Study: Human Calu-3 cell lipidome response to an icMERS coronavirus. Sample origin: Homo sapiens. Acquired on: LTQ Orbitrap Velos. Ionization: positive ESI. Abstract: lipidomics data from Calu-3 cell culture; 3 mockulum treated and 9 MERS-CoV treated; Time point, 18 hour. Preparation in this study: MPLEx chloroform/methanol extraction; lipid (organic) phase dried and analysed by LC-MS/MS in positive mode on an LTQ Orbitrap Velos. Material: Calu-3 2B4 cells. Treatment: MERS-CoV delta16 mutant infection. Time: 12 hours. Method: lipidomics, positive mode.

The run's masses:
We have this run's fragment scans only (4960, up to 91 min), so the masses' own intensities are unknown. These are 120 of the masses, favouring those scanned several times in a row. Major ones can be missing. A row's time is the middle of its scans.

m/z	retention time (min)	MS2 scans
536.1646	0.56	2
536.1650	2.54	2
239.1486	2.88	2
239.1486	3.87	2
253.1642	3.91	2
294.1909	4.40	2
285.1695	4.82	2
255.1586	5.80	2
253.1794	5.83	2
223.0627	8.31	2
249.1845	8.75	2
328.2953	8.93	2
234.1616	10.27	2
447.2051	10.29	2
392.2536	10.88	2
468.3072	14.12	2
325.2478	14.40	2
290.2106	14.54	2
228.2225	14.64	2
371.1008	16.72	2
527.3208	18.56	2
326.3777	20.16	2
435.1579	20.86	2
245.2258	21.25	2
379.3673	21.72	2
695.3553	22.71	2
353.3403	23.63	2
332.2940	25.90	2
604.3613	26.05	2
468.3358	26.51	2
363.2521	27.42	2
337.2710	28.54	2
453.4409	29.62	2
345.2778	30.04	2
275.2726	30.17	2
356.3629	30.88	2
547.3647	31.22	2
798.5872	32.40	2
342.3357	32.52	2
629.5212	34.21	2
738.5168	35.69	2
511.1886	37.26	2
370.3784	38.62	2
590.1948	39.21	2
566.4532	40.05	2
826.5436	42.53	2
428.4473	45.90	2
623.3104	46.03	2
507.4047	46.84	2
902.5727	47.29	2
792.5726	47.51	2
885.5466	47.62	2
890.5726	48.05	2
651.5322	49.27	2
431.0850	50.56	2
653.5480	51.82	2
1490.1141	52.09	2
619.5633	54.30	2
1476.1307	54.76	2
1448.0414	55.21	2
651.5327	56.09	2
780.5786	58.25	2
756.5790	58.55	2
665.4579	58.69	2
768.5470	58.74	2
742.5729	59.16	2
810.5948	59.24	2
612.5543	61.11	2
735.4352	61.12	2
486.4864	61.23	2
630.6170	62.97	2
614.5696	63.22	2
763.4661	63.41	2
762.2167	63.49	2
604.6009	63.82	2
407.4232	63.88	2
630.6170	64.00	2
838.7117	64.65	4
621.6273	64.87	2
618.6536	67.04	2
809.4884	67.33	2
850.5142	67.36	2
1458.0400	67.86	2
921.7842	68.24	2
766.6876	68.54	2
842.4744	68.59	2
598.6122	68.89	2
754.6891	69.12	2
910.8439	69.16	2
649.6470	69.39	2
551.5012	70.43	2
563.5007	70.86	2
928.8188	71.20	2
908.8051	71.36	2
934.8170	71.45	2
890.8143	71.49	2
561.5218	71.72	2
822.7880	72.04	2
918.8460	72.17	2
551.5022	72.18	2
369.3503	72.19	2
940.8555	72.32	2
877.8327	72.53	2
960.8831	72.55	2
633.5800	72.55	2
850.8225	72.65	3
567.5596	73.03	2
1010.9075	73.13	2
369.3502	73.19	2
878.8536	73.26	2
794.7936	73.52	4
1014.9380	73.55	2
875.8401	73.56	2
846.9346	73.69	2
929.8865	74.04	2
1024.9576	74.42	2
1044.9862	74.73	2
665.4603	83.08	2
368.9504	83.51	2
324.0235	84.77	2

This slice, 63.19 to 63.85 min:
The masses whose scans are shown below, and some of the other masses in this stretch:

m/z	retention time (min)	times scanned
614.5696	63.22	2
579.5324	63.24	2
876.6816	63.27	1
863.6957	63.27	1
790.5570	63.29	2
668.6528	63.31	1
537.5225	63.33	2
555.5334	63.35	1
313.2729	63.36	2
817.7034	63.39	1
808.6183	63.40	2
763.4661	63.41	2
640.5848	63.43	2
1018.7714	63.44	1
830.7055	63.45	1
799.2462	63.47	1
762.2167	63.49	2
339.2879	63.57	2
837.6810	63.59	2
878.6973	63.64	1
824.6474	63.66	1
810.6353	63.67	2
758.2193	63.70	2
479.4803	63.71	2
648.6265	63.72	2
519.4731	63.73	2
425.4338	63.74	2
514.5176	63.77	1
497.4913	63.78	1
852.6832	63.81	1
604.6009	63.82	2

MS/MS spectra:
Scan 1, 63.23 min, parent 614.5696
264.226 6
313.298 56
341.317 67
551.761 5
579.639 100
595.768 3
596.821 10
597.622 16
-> The ion is C37H76NO5+. A better scan would help confirm this. Some main peaks are unassigned, so the spectrum may be mixed.

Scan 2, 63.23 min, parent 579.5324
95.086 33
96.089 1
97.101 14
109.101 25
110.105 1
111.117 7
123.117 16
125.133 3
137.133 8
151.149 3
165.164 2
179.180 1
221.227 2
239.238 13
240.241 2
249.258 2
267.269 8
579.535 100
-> Tentative composition C37H71O4+.
Annotated peaks: 95.086 C7H11+; 97.101 C7H13+; 109.101 C8H13+; 111.117 C8H15+; 123.117 C9H15+; 125.133 C9H17+; 137.133 C10H17+; 151.149 C11H19+; 165.164 C12H21+; 221.227 C16H29+; 239.238 C16H31O+; 249.258 C18H33+; 267.269 C18H35O+; 579.535 precursor

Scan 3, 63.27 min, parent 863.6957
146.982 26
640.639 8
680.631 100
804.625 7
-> C49H97N2NaO6P+; most likely C49H97N2O6P as [M+Na]+. No structure assigned. Confidence 0.96. Class: Sphingolipids.
Annotated peaks: 146.982 C2H5NaO4P+; 680.631 C44H83NNaO2+ loss of C5H14NO4P; 804.625 C46H88NNaO6P+ loss of C3H9N

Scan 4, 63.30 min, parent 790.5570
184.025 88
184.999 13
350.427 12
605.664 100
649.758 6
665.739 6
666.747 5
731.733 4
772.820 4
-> The ion is C42H81NO10P+. A better scan would help confirm this.

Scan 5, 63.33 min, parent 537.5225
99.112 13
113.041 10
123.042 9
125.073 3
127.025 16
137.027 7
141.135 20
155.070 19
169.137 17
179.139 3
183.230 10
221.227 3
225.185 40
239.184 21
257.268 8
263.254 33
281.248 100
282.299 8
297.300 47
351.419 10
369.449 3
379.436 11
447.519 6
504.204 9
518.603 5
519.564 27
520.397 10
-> Tentative composition C35H69O3+. Some main peaks are unassigned, so the spectrum may be mixed.

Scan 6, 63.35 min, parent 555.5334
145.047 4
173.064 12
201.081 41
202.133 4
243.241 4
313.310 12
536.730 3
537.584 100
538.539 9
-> Tentative composition C35H71O4+. A better scan would help confirm this. Some main peaks are unassigned, so the spectrum may be mixed.

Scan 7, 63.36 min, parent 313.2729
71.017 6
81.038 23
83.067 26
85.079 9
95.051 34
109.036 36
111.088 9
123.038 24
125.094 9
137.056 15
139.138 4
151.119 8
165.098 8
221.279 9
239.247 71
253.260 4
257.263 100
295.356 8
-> Tentative composition C19H37O3+. A better scan would help confirm this. Some main peaks are unassigned, so the spectrum may be mixed.

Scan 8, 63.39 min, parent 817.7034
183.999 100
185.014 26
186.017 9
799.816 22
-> Tentative composition C47H96N2O6P+. What was isolated is the M+2 isotope of that ion.

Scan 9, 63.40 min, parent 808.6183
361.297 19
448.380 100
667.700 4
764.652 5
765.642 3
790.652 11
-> The ion is C47H87NO7P+. Confidence 0.97. Class: Glycerophospholipids. A better scan would help confirm this.
Annotated peaks: 448.380 C28H50NO3+

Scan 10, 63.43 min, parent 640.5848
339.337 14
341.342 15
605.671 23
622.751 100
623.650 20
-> Tentative composition C39H78NO5+. Some main peaks are unassigned, so the spectrum may be mixed.

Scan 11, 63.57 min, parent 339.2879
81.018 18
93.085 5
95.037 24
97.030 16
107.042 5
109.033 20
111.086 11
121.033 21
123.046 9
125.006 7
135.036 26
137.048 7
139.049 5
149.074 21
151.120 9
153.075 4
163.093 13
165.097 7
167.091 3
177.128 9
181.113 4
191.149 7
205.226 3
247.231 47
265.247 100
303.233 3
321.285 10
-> Tentative composition C21H39O3+. A better scan would help confirm this. Some main peaks are unassigned, so the spectrum may be mixed.

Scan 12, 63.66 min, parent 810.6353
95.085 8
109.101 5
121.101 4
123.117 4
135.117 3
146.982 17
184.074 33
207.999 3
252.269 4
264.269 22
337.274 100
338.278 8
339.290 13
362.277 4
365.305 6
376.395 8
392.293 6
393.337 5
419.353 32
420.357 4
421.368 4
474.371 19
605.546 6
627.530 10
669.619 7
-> Tentative composition C47H89NO7P+. Confidence 0.59.
Annotated peaks: 95.085 C7H11+; 109.101 C8H13+; 121.101 C9H13+; 184.074 C5H15NO4P+; 264.269 C18H34N+; 337.274 C21H37O3+; 339.290 C21H39O3+; 365.305 C23H41O3+; 376.395 C26H50N+; 392.293 C20H43NO4P+; 393.337 C25H45O3+; 419.353 C27H47O3+; 421.368 C27H49O3+; 474.371 C26H53NO4P+; 669.619 C45H81O3+ loss of C2H8NO4P

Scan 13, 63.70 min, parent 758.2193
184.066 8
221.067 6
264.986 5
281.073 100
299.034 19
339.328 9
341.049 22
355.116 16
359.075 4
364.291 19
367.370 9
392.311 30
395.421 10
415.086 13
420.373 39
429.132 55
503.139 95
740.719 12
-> Likely siloxane background ion. A better scan would help confirm this. Confidence 0.93.

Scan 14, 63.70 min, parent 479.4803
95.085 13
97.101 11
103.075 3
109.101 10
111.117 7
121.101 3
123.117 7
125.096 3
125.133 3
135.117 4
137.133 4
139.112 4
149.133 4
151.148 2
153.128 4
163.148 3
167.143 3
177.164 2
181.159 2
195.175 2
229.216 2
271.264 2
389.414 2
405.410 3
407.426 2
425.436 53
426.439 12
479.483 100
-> Tentative composition C32H63O2+. Confidence 0.58.
Annotated peaks: 95.085 C7H11+; 97.101 C7H13+; 103.075 C5H11O2+; 109.101 C8H13+; 111.117 C8H15+; 121.101 C9H13+; 123.117 C9H15+; 125.096 C8H13O+; 125.133 C9H17+; 135.117 C10H15+; 137.133 C10H17+; 139.112 C9H15O+; 149.133 C11H17+; 153.128 C10H17O+; 163.148 C12H19+; 167.143 C11H19O+; 177.164 C13H21+; 181.159 C12H21O+; 405.410 C28H53O+ loss of C4H10O; 407.426 C28H55O+ loss of C4H8O; 425.436 C28H57O2+ loss of C4H6; 479.483 precursor

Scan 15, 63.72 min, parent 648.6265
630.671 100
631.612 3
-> The ion is C42H82NO3+. A better scan would help confirm this. Some main peaks are unassigned, so the spectrum may be mixed.

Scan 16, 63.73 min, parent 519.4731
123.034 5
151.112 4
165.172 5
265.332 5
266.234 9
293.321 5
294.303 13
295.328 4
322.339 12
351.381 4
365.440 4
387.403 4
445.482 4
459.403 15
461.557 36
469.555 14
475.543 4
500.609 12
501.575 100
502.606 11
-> Tentative composition C32H64NaO3+. This ion alone may not settle the call.

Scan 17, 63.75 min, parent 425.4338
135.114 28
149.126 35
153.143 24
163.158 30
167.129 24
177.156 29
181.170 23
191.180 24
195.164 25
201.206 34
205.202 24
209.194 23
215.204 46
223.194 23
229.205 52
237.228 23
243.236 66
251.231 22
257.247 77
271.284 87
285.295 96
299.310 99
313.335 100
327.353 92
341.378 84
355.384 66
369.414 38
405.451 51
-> Tentative composition C28H57O2+. Some main peaks are unassigned, so the spectrum may be mixed.

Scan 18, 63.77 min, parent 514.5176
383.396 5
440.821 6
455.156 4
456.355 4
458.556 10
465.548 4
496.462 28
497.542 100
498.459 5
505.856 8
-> Tentative composition C32H68NO3+. A better scan would help confirm this. Some main peaks are unassigned, so the spectrum may be mixed.

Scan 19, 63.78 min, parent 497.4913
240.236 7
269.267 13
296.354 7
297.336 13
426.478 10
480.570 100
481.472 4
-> Tentative composition C32H65O3+. A better scan would help confirm this. Some main peaks are unassigned, so the spectrum may be mixed.

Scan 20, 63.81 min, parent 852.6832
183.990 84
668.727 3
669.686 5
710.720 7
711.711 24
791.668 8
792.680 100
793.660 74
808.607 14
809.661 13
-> Tentative composition C50H95NO7P+. A better scan would help confirm this.

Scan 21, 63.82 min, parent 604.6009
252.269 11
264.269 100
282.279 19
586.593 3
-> The fragments point to ceramide: Cer 18:1;O2/22:0, C40H79NO3, [M+H-H2O]+.
Annotated peaks: 252.269 C17H34N+; 264.269 C18H34N+; 282.279 C18H36NO+

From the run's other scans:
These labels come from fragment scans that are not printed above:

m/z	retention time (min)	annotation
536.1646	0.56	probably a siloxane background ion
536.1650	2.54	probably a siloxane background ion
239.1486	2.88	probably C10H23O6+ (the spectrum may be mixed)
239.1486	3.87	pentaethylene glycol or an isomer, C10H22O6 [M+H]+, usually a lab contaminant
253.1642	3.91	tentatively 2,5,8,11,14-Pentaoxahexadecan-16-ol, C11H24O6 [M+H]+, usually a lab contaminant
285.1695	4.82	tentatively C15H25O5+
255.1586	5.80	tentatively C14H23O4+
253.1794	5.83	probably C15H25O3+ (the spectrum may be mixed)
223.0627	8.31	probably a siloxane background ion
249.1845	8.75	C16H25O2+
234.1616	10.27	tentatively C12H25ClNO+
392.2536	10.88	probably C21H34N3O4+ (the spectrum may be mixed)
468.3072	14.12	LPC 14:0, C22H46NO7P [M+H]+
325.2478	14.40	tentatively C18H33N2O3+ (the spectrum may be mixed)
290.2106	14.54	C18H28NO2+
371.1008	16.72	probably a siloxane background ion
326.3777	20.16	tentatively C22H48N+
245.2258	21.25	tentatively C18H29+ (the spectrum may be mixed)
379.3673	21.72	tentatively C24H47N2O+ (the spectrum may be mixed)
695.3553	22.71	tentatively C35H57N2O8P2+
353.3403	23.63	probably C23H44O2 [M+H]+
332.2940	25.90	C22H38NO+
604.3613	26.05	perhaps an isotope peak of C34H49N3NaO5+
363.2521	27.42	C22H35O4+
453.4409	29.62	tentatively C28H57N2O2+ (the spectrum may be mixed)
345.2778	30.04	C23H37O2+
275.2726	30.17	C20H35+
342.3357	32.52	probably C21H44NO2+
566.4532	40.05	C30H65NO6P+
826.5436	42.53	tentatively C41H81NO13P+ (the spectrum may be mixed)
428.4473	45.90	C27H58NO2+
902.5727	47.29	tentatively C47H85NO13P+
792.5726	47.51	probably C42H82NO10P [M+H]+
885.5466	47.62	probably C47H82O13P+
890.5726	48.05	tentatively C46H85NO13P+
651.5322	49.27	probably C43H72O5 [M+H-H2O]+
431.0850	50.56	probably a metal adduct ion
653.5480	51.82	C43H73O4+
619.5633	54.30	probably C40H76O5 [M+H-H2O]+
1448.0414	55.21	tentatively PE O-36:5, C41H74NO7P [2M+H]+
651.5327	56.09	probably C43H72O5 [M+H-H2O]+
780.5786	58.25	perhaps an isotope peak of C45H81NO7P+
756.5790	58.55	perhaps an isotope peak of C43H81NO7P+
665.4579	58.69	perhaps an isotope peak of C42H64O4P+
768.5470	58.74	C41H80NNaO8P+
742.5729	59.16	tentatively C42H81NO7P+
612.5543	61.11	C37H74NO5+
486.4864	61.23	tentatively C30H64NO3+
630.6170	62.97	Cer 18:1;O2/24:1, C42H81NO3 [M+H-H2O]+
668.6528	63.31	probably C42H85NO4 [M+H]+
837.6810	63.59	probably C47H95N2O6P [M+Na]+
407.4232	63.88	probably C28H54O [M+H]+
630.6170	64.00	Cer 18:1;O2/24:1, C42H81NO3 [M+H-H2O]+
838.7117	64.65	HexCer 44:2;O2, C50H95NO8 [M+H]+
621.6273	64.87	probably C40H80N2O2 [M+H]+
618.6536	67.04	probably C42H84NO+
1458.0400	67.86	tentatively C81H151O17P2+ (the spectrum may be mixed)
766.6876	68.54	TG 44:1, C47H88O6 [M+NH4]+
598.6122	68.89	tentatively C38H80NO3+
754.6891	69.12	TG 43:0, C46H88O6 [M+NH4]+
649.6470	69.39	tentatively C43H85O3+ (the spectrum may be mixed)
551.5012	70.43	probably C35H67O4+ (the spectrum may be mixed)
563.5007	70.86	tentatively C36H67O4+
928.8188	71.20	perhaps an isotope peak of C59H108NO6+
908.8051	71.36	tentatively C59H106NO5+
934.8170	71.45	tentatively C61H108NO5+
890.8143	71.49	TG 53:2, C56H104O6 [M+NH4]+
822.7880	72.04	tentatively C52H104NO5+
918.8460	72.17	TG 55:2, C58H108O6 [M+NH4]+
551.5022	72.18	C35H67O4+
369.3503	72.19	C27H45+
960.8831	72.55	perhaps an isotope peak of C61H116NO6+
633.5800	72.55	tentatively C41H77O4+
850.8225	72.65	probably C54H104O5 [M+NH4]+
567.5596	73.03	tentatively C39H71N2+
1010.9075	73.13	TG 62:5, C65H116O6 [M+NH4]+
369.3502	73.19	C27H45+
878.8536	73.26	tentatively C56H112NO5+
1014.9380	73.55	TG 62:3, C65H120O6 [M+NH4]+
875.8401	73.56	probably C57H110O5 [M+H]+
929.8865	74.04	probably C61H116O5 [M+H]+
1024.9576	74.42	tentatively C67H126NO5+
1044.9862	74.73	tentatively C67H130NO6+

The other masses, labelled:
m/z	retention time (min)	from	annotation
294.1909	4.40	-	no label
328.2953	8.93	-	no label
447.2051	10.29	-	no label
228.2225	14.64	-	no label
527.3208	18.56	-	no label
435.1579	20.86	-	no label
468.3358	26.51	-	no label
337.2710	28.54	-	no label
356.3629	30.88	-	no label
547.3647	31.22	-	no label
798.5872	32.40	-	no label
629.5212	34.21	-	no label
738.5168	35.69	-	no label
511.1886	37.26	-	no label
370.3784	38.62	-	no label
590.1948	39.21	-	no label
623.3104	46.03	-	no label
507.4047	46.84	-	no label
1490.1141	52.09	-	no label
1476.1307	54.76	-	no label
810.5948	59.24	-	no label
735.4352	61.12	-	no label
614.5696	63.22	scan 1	probably C37H76NO5+ (the spectrum may be mixed)
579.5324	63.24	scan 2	tentatively C37H71O4+
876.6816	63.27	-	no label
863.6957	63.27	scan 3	probably C49H97N2O6P [M+Na]+
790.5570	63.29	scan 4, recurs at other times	probably C42H81NO10P+ (perhaps background, or a peak's tail)
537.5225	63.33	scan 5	tentatively C35H69O3+ (the spectrum may be mixed)
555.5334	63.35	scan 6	tentatively C35H71O4+ (the spectrum may be mixed)
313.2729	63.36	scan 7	tentatively C19H37O3+ (the spectrum may be mixed)
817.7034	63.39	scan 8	perhaps an isotope peak of C47H96N2O6P+
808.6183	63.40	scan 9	probably C47H87NO7P+
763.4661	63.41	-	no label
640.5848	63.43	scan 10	tentatively C39H78NO5+ (the spectrum may be mixed)
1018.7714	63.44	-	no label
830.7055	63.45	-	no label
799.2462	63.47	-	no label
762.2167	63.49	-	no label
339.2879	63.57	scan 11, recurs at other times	tentatively C21H39O3+ (the spectrum may be mixed) (perhaps background, or a peak's tail)
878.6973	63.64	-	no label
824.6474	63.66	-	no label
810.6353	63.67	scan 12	tentatively C47H89NO7P+
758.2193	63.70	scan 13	probably a siloxane background ion
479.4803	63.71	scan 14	tentatively C32H63O2+
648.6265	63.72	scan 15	probably C42H82NO3+ (the spectrum may be mixed)
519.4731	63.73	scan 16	tentatively C32H64NaO3+
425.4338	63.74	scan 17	tentatively C28H57O2+ (the spectrum may be mixed)
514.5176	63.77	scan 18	tentatively C32H68NO3+ (the spectrum may be mixed)
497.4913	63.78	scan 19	tentatively C32H65O3+ (the spectrum may be mixed)
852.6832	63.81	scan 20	tentatively C50H95NO7P+
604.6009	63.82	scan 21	Cer 18:1;O2/22:0, C40H79NO3 [M+H-H2O]+
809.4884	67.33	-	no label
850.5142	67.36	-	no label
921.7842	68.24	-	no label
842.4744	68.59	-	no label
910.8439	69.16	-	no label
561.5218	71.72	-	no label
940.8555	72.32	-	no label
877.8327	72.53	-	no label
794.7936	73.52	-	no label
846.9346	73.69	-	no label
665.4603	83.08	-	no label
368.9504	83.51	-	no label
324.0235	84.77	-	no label